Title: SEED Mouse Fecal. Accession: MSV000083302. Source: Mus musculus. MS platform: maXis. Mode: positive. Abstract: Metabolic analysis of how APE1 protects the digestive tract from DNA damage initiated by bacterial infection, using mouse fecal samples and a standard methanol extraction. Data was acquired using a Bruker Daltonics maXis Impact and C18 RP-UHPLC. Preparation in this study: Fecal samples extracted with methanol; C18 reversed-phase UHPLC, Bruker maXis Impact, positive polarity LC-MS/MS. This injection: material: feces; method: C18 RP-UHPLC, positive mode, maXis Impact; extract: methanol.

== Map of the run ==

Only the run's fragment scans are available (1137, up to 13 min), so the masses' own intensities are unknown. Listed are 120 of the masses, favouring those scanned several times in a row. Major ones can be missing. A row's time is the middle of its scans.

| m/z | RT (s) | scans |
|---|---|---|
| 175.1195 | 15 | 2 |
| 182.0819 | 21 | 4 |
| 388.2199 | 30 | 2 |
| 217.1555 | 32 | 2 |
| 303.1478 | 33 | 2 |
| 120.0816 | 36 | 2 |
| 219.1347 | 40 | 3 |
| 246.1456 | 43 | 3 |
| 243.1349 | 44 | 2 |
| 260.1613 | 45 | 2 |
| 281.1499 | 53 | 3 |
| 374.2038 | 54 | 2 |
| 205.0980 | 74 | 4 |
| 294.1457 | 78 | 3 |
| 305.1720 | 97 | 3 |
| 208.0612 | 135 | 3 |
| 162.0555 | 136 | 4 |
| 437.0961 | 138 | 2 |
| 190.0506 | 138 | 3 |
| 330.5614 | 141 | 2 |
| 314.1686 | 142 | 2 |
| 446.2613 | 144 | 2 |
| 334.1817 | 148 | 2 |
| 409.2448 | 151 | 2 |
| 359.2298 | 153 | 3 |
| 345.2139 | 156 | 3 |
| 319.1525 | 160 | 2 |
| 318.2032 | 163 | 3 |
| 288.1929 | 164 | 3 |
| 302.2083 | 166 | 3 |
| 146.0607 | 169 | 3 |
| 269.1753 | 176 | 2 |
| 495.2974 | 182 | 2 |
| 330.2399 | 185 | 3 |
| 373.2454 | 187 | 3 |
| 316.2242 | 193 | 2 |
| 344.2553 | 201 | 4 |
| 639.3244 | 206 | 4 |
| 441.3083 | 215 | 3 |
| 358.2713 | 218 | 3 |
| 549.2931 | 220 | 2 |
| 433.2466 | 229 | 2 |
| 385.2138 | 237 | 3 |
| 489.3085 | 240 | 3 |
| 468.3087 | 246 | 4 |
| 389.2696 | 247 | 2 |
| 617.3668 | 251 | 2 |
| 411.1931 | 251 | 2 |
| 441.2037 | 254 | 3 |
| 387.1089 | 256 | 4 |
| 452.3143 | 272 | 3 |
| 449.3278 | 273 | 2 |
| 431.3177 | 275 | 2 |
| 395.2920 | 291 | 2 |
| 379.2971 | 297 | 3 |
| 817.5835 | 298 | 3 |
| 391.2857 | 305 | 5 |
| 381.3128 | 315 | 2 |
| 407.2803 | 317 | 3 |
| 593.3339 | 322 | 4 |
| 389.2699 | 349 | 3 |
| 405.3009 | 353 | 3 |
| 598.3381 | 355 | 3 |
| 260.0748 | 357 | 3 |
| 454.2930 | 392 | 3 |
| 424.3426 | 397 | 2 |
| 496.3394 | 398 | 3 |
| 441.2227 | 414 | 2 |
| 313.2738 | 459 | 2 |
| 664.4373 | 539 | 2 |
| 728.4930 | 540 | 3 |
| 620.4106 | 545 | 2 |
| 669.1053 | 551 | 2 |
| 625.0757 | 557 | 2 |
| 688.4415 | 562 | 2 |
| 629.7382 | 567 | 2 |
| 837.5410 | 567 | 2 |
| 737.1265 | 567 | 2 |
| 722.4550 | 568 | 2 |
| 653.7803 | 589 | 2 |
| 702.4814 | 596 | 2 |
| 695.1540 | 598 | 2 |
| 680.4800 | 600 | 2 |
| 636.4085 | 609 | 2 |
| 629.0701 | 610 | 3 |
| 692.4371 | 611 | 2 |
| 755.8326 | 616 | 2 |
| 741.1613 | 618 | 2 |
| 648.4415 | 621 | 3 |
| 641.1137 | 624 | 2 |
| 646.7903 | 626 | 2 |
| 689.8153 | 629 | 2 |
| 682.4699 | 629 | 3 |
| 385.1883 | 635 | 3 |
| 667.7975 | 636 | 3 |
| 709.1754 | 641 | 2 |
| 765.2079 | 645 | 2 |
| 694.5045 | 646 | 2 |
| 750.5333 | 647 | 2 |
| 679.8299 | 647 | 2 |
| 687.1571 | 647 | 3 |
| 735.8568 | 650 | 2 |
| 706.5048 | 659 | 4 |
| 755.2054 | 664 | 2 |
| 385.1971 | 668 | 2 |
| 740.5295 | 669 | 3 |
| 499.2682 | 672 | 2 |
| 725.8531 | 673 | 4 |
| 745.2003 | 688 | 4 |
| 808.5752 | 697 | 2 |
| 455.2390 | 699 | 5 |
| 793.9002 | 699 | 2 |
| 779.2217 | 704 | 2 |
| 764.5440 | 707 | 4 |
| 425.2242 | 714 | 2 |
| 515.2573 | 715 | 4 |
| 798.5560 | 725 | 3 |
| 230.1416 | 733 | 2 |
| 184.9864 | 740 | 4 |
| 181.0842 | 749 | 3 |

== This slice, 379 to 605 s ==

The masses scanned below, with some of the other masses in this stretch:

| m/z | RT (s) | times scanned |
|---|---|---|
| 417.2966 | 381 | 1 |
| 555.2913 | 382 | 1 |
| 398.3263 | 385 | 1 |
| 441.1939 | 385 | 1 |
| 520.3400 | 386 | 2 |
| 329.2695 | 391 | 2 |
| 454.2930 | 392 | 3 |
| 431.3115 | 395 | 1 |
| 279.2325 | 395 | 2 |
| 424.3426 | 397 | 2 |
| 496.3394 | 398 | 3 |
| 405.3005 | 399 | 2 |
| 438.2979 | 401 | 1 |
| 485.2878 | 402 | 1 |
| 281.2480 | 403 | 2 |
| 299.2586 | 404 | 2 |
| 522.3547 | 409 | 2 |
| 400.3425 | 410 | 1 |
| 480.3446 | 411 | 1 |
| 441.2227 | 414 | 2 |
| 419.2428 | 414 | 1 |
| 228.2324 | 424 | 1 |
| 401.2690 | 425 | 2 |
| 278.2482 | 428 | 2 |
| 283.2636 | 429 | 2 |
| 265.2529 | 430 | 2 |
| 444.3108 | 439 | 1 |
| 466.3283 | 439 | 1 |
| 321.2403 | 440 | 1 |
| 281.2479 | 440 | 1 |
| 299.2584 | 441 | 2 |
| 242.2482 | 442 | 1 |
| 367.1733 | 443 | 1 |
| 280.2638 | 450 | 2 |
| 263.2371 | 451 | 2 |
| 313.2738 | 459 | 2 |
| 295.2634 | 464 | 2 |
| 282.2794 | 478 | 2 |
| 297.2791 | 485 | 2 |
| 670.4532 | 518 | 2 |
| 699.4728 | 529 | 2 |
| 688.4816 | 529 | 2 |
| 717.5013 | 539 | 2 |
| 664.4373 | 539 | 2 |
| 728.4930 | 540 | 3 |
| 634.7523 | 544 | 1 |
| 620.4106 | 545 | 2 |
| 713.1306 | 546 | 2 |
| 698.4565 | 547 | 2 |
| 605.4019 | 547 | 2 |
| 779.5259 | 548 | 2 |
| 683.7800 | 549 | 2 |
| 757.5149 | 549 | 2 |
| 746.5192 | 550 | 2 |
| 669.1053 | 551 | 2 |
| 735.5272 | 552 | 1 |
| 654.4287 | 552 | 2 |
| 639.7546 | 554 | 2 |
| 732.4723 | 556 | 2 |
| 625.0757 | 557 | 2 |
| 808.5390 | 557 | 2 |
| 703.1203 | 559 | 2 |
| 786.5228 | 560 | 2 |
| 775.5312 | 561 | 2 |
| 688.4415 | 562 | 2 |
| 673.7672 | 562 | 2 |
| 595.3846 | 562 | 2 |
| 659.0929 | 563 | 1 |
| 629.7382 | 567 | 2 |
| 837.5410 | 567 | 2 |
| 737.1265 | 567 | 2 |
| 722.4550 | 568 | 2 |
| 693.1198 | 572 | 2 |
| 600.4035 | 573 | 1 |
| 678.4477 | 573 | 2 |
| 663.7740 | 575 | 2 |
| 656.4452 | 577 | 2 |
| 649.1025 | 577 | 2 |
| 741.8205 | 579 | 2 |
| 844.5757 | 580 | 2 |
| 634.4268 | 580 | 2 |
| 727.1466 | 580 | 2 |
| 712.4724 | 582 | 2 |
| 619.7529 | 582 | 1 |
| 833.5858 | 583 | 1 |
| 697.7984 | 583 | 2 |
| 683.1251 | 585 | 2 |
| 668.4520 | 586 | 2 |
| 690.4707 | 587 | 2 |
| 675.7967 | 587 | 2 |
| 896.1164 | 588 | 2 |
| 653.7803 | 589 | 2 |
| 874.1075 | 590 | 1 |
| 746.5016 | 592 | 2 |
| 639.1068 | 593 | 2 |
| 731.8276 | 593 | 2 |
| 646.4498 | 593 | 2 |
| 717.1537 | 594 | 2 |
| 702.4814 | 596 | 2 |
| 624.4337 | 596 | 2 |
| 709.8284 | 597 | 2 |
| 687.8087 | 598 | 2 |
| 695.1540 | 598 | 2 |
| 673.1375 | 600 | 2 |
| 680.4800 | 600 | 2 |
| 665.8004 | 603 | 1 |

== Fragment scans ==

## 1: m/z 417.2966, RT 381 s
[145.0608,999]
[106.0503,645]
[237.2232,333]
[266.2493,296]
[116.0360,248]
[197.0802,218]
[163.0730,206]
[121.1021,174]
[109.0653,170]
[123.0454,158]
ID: Likely formula C21H40N2O6 ([M+H]+, ion C21H41N2O6+). Confidence 0.94. Class: Carboxylic acids and derivatives.
Candidates for C21H40N2O6 [M+H]+, with the chance of each: CCCCCCCCCCCCCC(O)CC(=O)NCC(=O)NC(CO)C(=O)O (in silico) 12%; CC(C)CCCCCCCCCCC(O)CC(=O)NCC(=O)NC(CO)C(=O)O (in silico) 6%; something else 82%
Peak formulas, by exact mass: 266.2493 C17H32NO+; 237.2232 C16H29O+; 163.0730 C5H11N2O4+; 145.0608 C5H9N2O3+; 123.0454 C7H7O2+; 121.1021 C9H13+; 116.0360 C4H6NO3+; 109.0653 C7H9O+; 106.0503 C3H8NO3+

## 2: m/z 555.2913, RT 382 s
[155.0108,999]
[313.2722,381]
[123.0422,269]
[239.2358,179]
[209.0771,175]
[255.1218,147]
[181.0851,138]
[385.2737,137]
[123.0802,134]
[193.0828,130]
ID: Best ion formula, uncertain: C30H44NaO8+. This scan alone may not settle the call. Confidence 0.73.
Peak formulas, by exact mass: 255.1218 C11H20NaO5+; 181.0851 C8H14NaO3+; 123.0802 C8H11O+; 123.0422 C5H8NaO2+

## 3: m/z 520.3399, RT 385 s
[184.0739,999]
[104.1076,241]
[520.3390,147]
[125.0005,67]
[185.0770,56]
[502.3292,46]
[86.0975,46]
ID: Level 3: LPC 18:2 | C26H50NO7P | [M+H]+.
Peak formulas, by exact mass: 520.3390 precursor; 502.3292 C26H49NO6P+; 184.0739 C5H15NO4P+; 125.0005 C2H6O4P+; 104.1076 C5H14NO+; 86.0975 C5H12N+

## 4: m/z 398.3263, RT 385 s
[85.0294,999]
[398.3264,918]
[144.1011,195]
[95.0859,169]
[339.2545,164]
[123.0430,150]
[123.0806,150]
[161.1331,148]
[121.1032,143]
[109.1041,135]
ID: Best ion formula, uncertain: C23H44NO4+. Confidence 0.87.
Peak formulas, by exact mass: 398.3264 precursor; 339.2545 C20H35O4+; 161.1331 C12H17+; 123.0806 C8H11O+; 95.0859 C7H11+; 85.0294 C4H5O2+

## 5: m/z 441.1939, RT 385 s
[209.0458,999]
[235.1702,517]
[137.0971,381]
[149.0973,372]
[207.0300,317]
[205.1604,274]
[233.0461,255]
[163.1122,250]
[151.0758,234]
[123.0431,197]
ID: Unassigned.

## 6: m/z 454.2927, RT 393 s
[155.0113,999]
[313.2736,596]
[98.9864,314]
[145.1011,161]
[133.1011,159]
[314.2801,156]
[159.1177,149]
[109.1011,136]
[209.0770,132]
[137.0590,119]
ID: Lipid: LPE 16:0 (C21H44NO7P, [M+H]+).
Peak formulas, by exact mass: 313.2736 C19H37O3+; 159.1177 C12H15+; 155.0113 C3H8O5P+; 145.1011 C11H13+; 133.1011 C10H13+; 109.1011 C8H13+

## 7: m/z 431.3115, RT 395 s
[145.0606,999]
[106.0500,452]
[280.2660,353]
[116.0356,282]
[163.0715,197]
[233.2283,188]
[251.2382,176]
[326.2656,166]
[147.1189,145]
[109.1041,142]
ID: Likely formula C22H42N2O6 ([M+H]+, ion C22H43N2O6+). Confidence 0.94. Class: Carboxylic acids and derivatives.
Peak formulas, by exact mass: 280.2660 C18H34NO+; 251.2382 C17H31O+; 233.2283 C17H29+; 163.0715 C5H11N2O4+; 145.0606 C5H9N2O3+; 116.0356 C4H6NO3+; 106.0500 C3H8NO3+

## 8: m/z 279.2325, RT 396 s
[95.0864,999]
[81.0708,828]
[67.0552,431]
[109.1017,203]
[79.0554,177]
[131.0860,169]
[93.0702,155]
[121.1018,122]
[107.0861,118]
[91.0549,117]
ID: Composition C18H31O2+; not identified further. Confidence 1.00. Class: Fatty Acyls.
Peak formulas, by exact mass: 131.0860 C10H11+; 121.1018 C9H13+; 109.1017 C8H13+; 107.0861 C8H11+; 95.0864 C7H11+; 93.0702 C7H9+; 91.0549 C7H7+; 81.0708 C6H9+; 79.0554 C6H7+; 67.0552 C5H7+

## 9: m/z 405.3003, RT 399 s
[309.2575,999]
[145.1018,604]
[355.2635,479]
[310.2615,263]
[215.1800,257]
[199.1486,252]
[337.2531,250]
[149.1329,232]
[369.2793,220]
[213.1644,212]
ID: C25H40O4, seen as [M+H]+. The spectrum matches methyl (3alpha)-3-hydroxy-12-oxocholan-24-oate, COC(=O)CCC(C)C1CCC2C3CCC4CC(O)CCC4(C)C3CC(=O)C12C (MSI level 2). Class: Lipids and lipid-like molecules / Steroids and steroid derivatives.
Peak formulas, by exact mass: 369.2793 C25H37O2+; 355.2635 C24H35O2+; 337.2531 C24H33O+; 309.2575 C23H33+; 215.1800 C16H23+; 213.1644 C16H21+; 199.1486 C15H19+; 149.1329 C11H17+; 145.1018 C11H13+

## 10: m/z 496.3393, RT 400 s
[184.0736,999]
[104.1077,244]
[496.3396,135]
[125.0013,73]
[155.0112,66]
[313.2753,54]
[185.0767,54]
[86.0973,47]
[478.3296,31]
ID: Lipid: LPC 16:0 (C24H50NO7P, [M+H]+).
Peak formulas, by exact mass: 496.3396 precursor; 313.2753 C19H37O3+; 184.0736 C5H15NO4P+; 155.0112 C3H8O5P+; 125.0013 C2H6O4P+; 104.1077 C5H14NO+; 86.0973 C5H12N+

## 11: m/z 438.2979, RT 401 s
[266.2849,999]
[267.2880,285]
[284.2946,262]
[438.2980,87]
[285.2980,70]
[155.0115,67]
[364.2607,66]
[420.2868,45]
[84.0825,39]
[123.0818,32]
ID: Level 3: C21H44NO6P | [M+H]+ | LPE O-16:1 or isomer. (ether lysophosphatidylethanolamine).
Peak formulas, by exact mass: 438.2980 precursor; 420.2868 C21H43NO5P+; 364.2607 C18H39NO4P+; 284.2946 C18H38NO+; 266.2849 C18H36N+; 155.0115 C3H8O5P+

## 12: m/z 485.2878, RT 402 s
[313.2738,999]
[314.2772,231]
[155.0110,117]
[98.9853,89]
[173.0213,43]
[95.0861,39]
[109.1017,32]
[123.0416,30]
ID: [M+H]+ of C22H45O9P. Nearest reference: LPG 16:0; the fit is partial. The spectrum gives chain length, not branching or attachment site. (lysophosphatidylglycerol).
Peak formulas, by exact mass: 313.2738 C19H37O3+; 173.0213 C3H10O6P+; 155.0110 C3H8O5P+; 109.1017 C8H13+

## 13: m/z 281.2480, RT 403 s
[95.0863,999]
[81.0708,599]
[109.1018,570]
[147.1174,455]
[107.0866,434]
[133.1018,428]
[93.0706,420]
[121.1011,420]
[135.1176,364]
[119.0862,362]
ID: A weak lead: FA 18:1;O, C18H34O3, [M+H-H2O]+. Confidence 0.56.
Peak formulas, by exact mass: 147.1174 C11H15+; 135.1176 C10H15+; 133.1018 C10H13+; 121.1011 C9H13+; 119.0862 C9H11+; 109.1018 C8H13+; 107.0866 C8H11+; 95.0863 C7H11+; 93.0706 C7H9+; 81.0708 C6H9+

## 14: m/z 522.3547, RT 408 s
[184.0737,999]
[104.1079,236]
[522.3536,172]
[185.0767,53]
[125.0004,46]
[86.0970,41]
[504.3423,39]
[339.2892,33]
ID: LPC 18:1, C26H52NO7P, [M+H]+; lysophosphatidylcholine by its class-specific fragments.
Peak formulas, by exact mass: 522.3536 precursor; 184.0737 C5H15NO4P+; 125.0004 C2H6O4P+; 104.1079 C5H14NO+; 86.0970 C5H12N+

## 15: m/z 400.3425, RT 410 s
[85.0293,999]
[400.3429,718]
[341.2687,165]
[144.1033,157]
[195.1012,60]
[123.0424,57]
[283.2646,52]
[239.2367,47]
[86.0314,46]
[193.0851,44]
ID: CAR 16:0, C23H45NO4, [M+H]+; acylcarnitine by its class-specific fragments.
Peak formulas, by exact mass: 400.3429 precursor; 341.2687 C20H37O4+; 283.2646 C18H35O2+; 239.2367 C16H31O+; 195.1012 C11H15O3+; 144.1033 C7H14NO2+; 85.0293 C4H5O2+

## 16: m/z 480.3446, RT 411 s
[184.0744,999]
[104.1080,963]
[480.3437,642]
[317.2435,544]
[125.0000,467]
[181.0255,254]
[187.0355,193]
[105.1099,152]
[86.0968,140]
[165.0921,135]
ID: Likely formula C24H50NO6P ([M+H]+, ion C24H51NO6P+). Confidence 0.94. Class: Glycerophospholipids.
Peak formulas, by exact mass: 480.3437 precursor; 184.0744 C5H15NO4P+; 165.0921 C10H13O2+; 125.0000 C2H6O4P+; 104.1080 C5H14NO+; 86.0968 C5H12N+

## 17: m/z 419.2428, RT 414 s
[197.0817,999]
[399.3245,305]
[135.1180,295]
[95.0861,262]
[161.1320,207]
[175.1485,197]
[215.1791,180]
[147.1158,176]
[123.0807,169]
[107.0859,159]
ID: Best ion formula, uncertain: C24H35O6+. Confidence 0.81.
Peak formulas, by exact mass: 215.1791 C16H23+; 197.0817 C10H13O4+; 175.1485 C13H19+; 135.1180 C10H15+; 123.0807 C8H11O+; 107.0859 C8H11+; 95.0861 C7H11+

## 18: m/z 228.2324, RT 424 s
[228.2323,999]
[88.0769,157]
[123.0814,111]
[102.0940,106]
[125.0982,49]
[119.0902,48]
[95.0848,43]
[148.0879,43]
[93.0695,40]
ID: Likely formula C14H29NO ([M+H]+, ion C14H30NO+).

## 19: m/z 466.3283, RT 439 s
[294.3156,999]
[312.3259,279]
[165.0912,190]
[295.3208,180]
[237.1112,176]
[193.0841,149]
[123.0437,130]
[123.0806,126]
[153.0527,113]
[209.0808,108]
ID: Likely the lipid LPE O-18:1 (C23H48NO6P, [M+H]+). Confidence 0.72.
Peak formulas, by exact mass: 312.3259 C20H42NO+; 294.3156 C20H40N+; 165.0912 C10H13O2+; 123.0806 C8H11O+; 123.0437 C7H7O2+

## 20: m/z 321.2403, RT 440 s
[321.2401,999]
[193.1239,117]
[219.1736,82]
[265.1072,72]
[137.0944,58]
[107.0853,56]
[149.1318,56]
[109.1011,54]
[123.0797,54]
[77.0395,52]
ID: Composition C18H34NaO3+; not identified further. Confidence 0.98. Class: Fatty Acyls. Another ion of the same compound would help confirm this.
Peak formulas, by exact mass: 321.2401 precursor; 219.1736 C13H24NaO+; 137.0944 C7H14NaO+; 123.0797 C6H12NaO+; 109.1011 C8H13+; 107.0853 C8H11+; 77.0395 C6H5+

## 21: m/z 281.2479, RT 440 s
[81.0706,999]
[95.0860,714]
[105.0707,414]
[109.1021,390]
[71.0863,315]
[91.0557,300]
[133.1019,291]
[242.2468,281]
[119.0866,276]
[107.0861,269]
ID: A weak lead: FA 18:1;O, C18H34O3, [M+H-H2O]+. Confidence 0.57.
Peak formulas, by exact mass: 133.1019 C10H13+; 119.0866 C9H11+; 109.1021 C8H13+; 107.0861 C8H11+; 105.0707 C8H9+; 95.0860 C7H11+; 91.0557 C7H7+; 81.0706 C6H9+; 71.0863 C5H11+

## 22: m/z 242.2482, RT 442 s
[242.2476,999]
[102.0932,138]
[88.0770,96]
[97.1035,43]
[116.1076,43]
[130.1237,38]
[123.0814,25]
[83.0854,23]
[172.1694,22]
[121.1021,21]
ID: Likely formula C15H31NO ([M+H]+, ion C15H32NO+).

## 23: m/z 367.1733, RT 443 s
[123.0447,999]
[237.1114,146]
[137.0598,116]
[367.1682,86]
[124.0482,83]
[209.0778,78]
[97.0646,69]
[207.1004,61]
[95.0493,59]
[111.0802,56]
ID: Best ion formula, uncertain: C17H28NaO7+. The call may need more than this one scan. Confidence 0.68.
Peak formulas, by exact mass: 237.1114 C11H18NaO4+; 207.1004 C10H16NaO3+; 137.0598 C8H9O2+; 123.0447 C7H7O2+; 111.0802 C7H11O+; 97.0646 C6H9O+; 95.0493 C6H7O+

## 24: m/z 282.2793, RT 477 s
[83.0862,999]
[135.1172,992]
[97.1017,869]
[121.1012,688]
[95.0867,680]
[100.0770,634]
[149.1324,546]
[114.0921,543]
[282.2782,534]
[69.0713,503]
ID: A weak lead: FA 18:1 amide, C18H35NO, [M+H]+. Confidence 0.51.
Peak formulas, by exact mass: 282.2782 precursor; 149.1324 C11H17+; 135.1172 C10H15+; 121.1012 C9H13+; 114.0921 C6H12NO+; 100.0770 C5H10NO+; 97.1017 C7H13+; 95.0867 C7H11+; 83.0862 C6H11+; 69.0713 C5H9+

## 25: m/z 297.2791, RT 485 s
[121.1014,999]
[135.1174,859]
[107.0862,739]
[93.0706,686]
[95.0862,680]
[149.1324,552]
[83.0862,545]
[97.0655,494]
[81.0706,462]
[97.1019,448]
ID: Likely formula C19H36O2 ([M+H]+, ion C19H37O2+). Confidence 0.83. Class: Fatty Acyls.
Peak formulas, by exact mass: 149.1324 C11H17+; 135.1174 C10H15+; 121.1014 C9H13+; 107.0862 C8H11+; 97.1019 C7H13+; 97.0655 C6H9O+; 95.0862 C7H11+; 93.0706 C7H9+; 83.0862 C6H11+; 81.0706 C6H9+

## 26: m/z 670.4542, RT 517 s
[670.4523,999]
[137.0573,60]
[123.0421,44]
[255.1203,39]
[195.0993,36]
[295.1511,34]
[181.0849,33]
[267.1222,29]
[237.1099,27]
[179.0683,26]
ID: Unknown.

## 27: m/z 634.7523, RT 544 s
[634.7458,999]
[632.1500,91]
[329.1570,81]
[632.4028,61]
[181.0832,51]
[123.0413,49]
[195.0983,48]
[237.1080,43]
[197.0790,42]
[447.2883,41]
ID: No confident match or formula.

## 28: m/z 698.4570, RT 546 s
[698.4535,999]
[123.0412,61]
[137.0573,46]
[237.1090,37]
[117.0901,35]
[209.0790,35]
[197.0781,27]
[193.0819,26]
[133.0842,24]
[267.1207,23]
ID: Unassigned.

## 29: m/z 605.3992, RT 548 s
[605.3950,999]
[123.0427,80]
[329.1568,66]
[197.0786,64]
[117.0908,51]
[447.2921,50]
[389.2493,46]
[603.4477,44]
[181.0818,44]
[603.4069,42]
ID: Unassigned.

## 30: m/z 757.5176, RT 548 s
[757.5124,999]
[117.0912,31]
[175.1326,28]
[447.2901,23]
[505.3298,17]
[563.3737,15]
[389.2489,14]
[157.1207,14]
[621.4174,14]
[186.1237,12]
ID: No annotation.

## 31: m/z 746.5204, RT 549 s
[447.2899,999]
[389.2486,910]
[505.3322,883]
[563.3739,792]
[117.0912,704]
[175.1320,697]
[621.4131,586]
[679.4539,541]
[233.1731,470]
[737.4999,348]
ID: No confident match or formula.

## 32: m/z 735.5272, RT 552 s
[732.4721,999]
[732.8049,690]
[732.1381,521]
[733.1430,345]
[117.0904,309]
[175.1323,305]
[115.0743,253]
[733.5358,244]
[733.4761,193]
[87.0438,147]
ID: Small ions: 87.0438 C4H7O2+.

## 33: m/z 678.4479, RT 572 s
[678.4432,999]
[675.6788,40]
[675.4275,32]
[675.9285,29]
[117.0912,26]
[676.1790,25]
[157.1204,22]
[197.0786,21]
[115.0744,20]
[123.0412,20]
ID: Not annotated.

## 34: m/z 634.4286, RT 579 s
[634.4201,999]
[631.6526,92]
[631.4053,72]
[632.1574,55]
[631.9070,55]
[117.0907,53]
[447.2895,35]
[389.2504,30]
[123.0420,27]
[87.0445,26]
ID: Small ions: 87.0445 C4H7O2+.

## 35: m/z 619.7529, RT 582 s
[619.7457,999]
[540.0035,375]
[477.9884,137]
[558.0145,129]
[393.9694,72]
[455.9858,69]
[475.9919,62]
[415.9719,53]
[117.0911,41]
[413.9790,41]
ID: Reads as inorganic or metal-containing ion. Confidence 0.80.

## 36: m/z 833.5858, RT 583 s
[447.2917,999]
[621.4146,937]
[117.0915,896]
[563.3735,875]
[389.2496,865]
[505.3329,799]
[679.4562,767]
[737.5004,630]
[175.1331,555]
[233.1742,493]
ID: Not annotated.

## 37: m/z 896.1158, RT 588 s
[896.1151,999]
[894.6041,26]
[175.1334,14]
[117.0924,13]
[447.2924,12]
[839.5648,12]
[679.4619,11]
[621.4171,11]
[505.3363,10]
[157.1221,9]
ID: Small ions: 117.0924 C6H13O2+.

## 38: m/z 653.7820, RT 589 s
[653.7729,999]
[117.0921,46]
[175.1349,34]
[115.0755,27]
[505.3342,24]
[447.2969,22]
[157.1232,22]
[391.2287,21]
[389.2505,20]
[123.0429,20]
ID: Unknown.

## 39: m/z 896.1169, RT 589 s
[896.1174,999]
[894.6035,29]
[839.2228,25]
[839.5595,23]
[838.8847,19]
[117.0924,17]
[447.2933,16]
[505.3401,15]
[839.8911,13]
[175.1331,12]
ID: Small ions: 117.0924 C6H13O2+.

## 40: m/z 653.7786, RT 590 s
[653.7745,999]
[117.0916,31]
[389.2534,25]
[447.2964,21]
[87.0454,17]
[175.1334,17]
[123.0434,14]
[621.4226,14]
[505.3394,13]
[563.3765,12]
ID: Small ions: 87.0454 C4H7O2+.

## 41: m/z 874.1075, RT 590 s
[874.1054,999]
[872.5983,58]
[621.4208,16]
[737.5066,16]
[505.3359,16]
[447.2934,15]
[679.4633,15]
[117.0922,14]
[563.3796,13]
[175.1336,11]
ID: Small ions: 117.0922 C6H13O2+.

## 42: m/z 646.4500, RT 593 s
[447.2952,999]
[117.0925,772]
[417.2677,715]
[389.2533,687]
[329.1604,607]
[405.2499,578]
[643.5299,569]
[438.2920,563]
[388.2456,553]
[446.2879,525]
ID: Small ions: 117.0925 C6H13O2+.

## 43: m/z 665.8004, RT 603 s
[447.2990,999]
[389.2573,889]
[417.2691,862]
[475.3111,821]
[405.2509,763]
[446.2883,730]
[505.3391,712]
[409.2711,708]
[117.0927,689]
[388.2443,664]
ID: Small ions: 117.0927 C6H13O2+.

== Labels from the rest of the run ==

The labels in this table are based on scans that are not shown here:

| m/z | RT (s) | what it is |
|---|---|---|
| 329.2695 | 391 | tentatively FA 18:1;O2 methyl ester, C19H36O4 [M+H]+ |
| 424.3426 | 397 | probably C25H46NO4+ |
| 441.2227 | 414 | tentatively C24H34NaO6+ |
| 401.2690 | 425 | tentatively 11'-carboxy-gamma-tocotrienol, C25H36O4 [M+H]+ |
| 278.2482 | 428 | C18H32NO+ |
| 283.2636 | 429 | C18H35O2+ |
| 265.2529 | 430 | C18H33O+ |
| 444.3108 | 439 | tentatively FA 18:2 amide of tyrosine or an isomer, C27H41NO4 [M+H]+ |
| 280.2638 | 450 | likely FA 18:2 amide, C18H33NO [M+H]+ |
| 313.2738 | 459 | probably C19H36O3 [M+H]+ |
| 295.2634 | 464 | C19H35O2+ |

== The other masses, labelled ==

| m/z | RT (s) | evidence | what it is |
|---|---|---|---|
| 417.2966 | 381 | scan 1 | probably C21H40N2O6 [M+H]+ |
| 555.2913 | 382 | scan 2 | tentatively C30H44NaO8+ |
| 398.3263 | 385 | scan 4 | tentatively C23H44NO4+ |
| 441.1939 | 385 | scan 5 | unknown |
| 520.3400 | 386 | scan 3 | LPC 18:2, C26H50NO7P [M+H]+ |
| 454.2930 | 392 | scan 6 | LPE 16:0, C21H44NO7P [M+H]+ |
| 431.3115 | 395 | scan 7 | probably C22H42N2O6 [M+H]+ |
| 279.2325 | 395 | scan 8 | C18H31O2+ |
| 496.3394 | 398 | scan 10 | LPC 16:0, C24H50NO7P [M+H]+ |
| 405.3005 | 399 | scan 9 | putatively methyl (3alpha)-3-hydroxy-12-oxocholan-24-oate, C25H40O4 [M+H]+ |
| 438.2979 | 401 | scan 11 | tentatively LPE O-16:1 or an isomer, C21H44NO6P [M+H]+ |
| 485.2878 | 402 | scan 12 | tentatively LPG 16:0 or an isomer, C22H45O9P [M+H]+ |
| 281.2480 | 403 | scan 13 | tentatively FA 18:1;O, C18H34O3 [M+H-H2O]+ |
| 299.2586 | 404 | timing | probably [M+H]+ of the molecule that gives 281.2480 (tentatively FA 18:1;O) |
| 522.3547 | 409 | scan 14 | LPC 18:1, C26H52NO7P [M+H]+ |
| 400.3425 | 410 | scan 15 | CAR 16:0, C23H45NO4 [M+H]+ |
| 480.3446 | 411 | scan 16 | probably C24H50NO6P [M+H]+ |
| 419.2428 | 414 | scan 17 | tentatively C24H35O6+ |
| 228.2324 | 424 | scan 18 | probably C14H29NO [M+H]+ |
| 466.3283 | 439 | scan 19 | likely LPE O-18:1, C23H48NO6P [M+H]+ |
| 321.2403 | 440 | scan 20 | probably C18H34NaO3+ |
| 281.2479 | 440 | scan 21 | tentatively FA 18:1;O, C18H34O3 [M+H-H2O]+ |
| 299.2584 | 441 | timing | probably [M+H]+ of the molecule that gives 281.2479 (tentatively FA 18:1;O) |
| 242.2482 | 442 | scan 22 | probably C15H31NO [M+H]+ |
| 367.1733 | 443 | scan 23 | tentatively C17H28NaO7+ |
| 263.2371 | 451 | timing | probably [M+H-NH3]+ of the molecule that gives 280.2638 (likely FA 18:2 amide) |
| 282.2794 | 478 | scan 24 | tentatively FA 18:1 amide, C18H35NO [M+H]+, usually a lab contaminant |
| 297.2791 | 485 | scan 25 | probably C19H36O2 [M+H]+ |
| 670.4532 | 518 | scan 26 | unknown |
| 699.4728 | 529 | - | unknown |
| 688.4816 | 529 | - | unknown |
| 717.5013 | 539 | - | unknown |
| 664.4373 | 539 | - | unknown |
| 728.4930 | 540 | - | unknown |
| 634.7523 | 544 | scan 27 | unknown |
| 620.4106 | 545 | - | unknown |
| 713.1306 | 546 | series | likely an ethoxylated polymer, one of a series 44.026 Da apart in neutral mass |
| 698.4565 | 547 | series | likely an ethoxylated polymer, one of a series 44.026 Da apart in neutral mass |
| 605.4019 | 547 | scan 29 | unknown |
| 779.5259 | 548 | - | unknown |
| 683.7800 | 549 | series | likely an ethoxylated polymer, one of a series 44.026 Da apart in neutral mass |
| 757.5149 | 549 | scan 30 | unknown |
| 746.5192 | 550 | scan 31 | unknown |
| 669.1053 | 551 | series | likely an ethoxylated polymer, one of a series 44.026 Da apart in neutral mass |
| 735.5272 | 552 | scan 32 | unknown |
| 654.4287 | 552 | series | likely an ethoxylated polymer, one of a series 44.026 Da apart in neutral mass |
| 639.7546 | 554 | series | likely an ethoxylated polymer, one of a series 44.026 Da apart in neutral mass |
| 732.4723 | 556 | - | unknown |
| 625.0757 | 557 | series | likely an ethoxylated polymer, one of a series 44.026 Da apart in neutral mass |
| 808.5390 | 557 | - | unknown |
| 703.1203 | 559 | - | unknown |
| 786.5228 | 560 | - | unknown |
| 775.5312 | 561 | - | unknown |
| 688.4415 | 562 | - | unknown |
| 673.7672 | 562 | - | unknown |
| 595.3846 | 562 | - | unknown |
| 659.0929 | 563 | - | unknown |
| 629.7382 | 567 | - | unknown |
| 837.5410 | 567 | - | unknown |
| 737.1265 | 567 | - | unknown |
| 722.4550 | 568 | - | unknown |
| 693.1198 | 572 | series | likely an ethoxylated polymer, one of a series 44.026 Da apart in neutral mass |
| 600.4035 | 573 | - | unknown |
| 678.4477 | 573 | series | likely an ethoxylated polymer, one of a series 44.026 Da apart in neutral mass |
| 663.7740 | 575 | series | likely an ethoxylated polymer, one of a series 44.026 Da apart in neutral mass |
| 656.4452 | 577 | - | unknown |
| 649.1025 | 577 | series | likely an ethoxylated polymer, one of a series 44.026 Da apart in neutral mass |
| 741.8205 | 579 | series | likely an ethoxylated polymer, one of a series 44.026 Da apart in neutral mass |
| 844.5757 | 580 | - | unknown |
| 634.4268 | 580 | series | likely an ethoxylated polymer, one of a series 44.026 Da apart in neutral mass |
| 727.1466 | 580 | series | likely an ethoxylated polymer, one of a series 44.026 Da apart in neutral mass |
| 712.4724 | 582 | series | likely an ethoxylated polymer, one of a series 44.026 Da apart in neutral mass |
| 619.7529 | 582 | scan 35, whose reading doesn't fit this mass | likely an ethoxylated polymer, one of a series 44.026 Da apart in neutral mass |
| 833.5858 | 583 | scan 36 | unknown |
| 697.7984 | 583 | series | likely an ethoxylated polymer, one of a series 44.026 Da apart in neutral mass |
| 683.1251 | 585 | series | likely an ethoxylated polymer, one of a series 44.026 Da apart in neutral mass |
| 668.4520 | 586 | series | likely an ethoxylated polymer, one of a series 44.026 Da apart in neutral mass |
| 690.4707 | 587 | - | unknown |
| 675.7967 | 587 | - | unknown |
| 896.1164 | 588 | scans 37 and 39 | unknown |
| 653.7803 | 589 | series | likely an ethoxylated polymer, one of a series 44.026 Da apart in neutral mass |
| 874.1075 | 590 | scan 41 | unknown |
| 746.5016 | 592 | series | likely an ethoxylated polymer, one of a series 44.026 Da apart in neutral mass |
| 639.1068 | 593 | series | likely an ethoxylated polymer, one of a series 44.026 Da apart in neutral mass |
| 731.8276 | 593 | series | likely an ethoxylated polymer, one of a series 44.026 Da apart in neutral mass |
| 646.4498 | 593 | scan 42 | unknown |
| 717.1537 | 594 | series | likely an ethoxylated polymer, one of a series 44.026 Da apart in neutral mass |
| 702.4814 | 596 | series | likely an ethoxylated polymer, one of a series 44.026 Da apart in neutral mass |
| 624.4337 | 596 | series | likely an ethoxylated polymer, one of a series 44.026 Da apart in neutral mass |
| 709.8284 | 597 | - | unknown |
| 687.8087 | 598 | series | likely an ethoxylated polymer, one of a series 44.026 Da apart in neutral mass |
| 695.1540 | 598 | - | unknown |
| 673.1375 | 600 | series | likely an ethoxylated polymer, one of a series 44.026 Da apart in neutral mass |
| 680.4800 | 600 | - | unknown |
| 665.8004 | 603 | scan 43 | unknown |

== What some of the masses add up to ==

- At 403 s, 2 masses probably come from one molecule, tentatively FA 18:1;O (C18H34O3): 281.2480 [M+H-H2O]+ and 299.2586 [M+H]+.
- At 440 s, 2 masses probably come from one molecule, tentatively FA 18:1;O (C18H34O3): 281.2479 [M+H-H2O]+ and 299.2584 [M+H]+.
- At 450 s, 2 masses probably come from one molecule, likely FA 18:2 amide (C18H33NO): 280.2638 [M+H]+ and 263.2371 [M+H-NH3]+.